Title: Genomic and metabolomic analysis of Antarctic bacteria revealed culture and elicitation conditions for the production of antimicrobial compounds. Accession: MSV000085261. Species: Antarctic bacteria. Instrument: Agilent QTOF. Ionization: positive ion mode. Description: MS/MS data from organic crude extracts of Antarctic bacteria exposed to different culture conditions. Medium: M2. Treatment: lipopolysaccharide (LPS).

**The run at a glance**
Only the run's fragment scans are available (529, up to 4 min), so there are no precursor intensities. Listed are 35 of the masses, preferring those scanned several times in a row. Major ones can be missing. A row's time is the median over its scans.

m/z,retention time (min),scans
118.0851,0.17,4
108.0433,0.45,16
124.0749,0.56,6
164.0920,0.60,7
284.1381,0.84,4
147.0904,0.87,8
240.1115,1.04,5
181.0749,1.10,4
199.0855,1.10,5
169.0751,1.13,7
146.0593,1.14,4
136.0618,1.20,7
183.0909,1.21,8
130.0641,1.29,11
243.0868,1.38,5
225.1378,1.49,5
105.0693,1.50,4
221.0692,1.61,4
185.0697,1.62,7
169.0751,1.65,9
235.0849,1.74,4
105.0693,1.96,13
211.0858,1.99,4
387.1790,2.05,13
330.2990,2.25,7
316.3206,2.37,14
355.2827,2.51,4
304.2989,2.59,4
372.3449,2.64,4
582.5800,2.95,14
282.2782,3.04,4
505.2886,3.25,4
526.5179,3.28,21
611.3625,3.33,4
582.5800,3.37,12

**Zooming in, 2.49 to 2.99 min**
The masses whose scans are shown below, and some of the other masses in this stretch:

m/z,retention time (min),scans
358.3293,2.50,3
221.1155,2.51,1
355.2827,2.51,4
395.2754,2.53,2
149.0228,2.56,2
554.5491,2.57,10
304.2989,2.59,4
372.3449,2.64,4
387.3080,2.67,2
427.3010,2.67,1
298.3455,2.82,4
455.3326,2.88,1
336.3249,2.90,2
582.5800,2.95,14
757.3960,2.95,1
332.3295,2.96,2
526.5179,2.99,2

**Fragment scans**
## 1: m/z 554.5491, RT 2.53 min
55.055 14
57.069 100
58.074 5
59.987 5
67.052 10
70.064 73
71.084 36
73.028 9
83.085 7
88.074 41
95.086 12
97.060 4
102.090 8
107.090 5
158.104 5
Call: Tentative composition C35H72NO3+. Estimated probability 0.88.
Peak formulas, by exact mass: 55.055 C4H7+; 57.069 C4H9+; 71.084 C5H11+; 73.028 C3H5O2+; 83.085 C6H11+; 95.086 C7H11+

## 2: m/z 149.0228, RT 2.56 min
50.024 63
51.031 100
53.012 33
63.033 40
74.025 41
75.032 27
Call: Tentative composition C8H5O3+. Some main peaks are unassigned, so the spectrum may be mixed.

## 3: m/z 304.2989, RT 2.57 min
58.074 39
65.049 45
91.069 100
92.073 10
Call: Ion formula C21H38N+; adduct and structure open. Some main peaks are unassigned, so the spectrum may be mixed.

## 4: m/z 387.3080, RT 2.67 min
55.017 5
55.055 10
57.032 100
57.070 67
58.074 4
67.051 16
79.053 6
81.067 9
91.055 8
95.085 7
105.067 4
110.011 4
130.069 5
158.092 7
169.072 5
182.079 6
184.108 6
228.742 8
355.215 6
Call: Tentative composition C22H43O5+.
Peak formulas, by exact mass: 55.017 C3H3O+; 55.055 C4H7+; 57.032 C3H5O+; 57.070 C4H9+; 79.053 C6H7+; 91.055 C7H7+; 95.085 C7H11+

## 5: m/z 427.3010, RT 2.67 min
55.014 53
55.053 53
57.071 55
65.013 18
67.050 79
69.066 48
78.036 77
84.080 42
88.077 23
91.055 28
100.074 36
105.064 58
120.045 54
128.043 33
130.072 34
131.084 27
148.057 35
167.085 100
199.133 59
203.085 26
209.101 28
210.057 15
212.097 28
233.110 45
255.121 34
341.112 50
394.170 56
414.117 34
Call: Fragments with one fitting formula: 91.055 C7H7+, 88.077 C4H10NO+, 84.080 C5H10N+, 57.071 C4H9+, 55.053 C4H7+.

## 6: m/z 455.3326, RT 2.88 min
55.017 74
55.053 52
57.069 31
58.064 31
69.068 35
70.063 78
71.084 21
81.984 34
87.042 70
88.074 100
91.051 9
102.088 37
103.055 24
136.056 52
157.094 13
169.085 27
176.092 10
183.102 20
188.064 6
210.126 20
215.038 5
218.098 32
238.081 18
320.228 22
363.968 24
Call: Fragments with one fitting formula: 88.074 C4H10NO+, 71.084 C5H11+, 58.064 C3H8N+, 57.069 C4H9+, 55.053 C4H7+, 55.017 C3H3O+.

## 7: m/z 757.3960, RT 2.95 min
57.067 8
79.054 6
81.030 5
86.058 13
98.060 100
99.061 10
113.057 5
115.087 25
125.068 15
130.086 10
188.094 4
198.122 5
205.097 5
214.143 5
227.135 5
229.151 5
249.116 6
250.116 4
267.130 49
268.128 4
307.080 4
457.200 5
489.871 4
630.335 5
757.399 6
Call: Tentative formulas, best first: C44H50FN8O3+, score 0.49; C41H51F2N8O4+, score 0.49. Fragments with one fitting formula: 115.087 C5H11N2O+.

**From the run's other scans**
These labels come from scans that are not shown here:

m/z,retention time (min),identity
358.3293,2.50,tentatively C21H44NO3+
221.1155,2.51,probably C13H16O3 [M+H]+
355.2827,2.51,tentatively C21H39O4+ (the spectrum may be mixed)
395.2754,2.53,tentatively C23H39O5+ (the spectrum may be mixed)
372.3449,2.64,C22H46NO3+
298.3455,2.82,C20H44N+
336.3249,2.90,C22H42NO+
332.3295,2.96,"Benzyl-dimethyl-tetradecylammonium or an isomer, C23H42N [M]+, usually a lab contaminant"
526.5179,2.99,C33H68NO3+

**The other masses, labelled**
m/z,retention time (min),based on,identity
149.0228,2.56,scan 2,tentatively C8H5O3+ (the spectrum may be mixed)
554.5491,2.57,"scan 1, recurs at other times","tentatively C35H72NO3+ (perhaps background, or a peak's tail)"
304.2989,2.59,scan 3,probably C21H38N+ (the spectrum may be mixed)
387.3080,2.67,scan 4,tentatively C22H43O5+
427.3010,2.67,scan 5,unknown
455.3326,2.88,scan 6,unknown
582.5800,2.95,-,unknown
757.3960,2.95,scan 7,unknown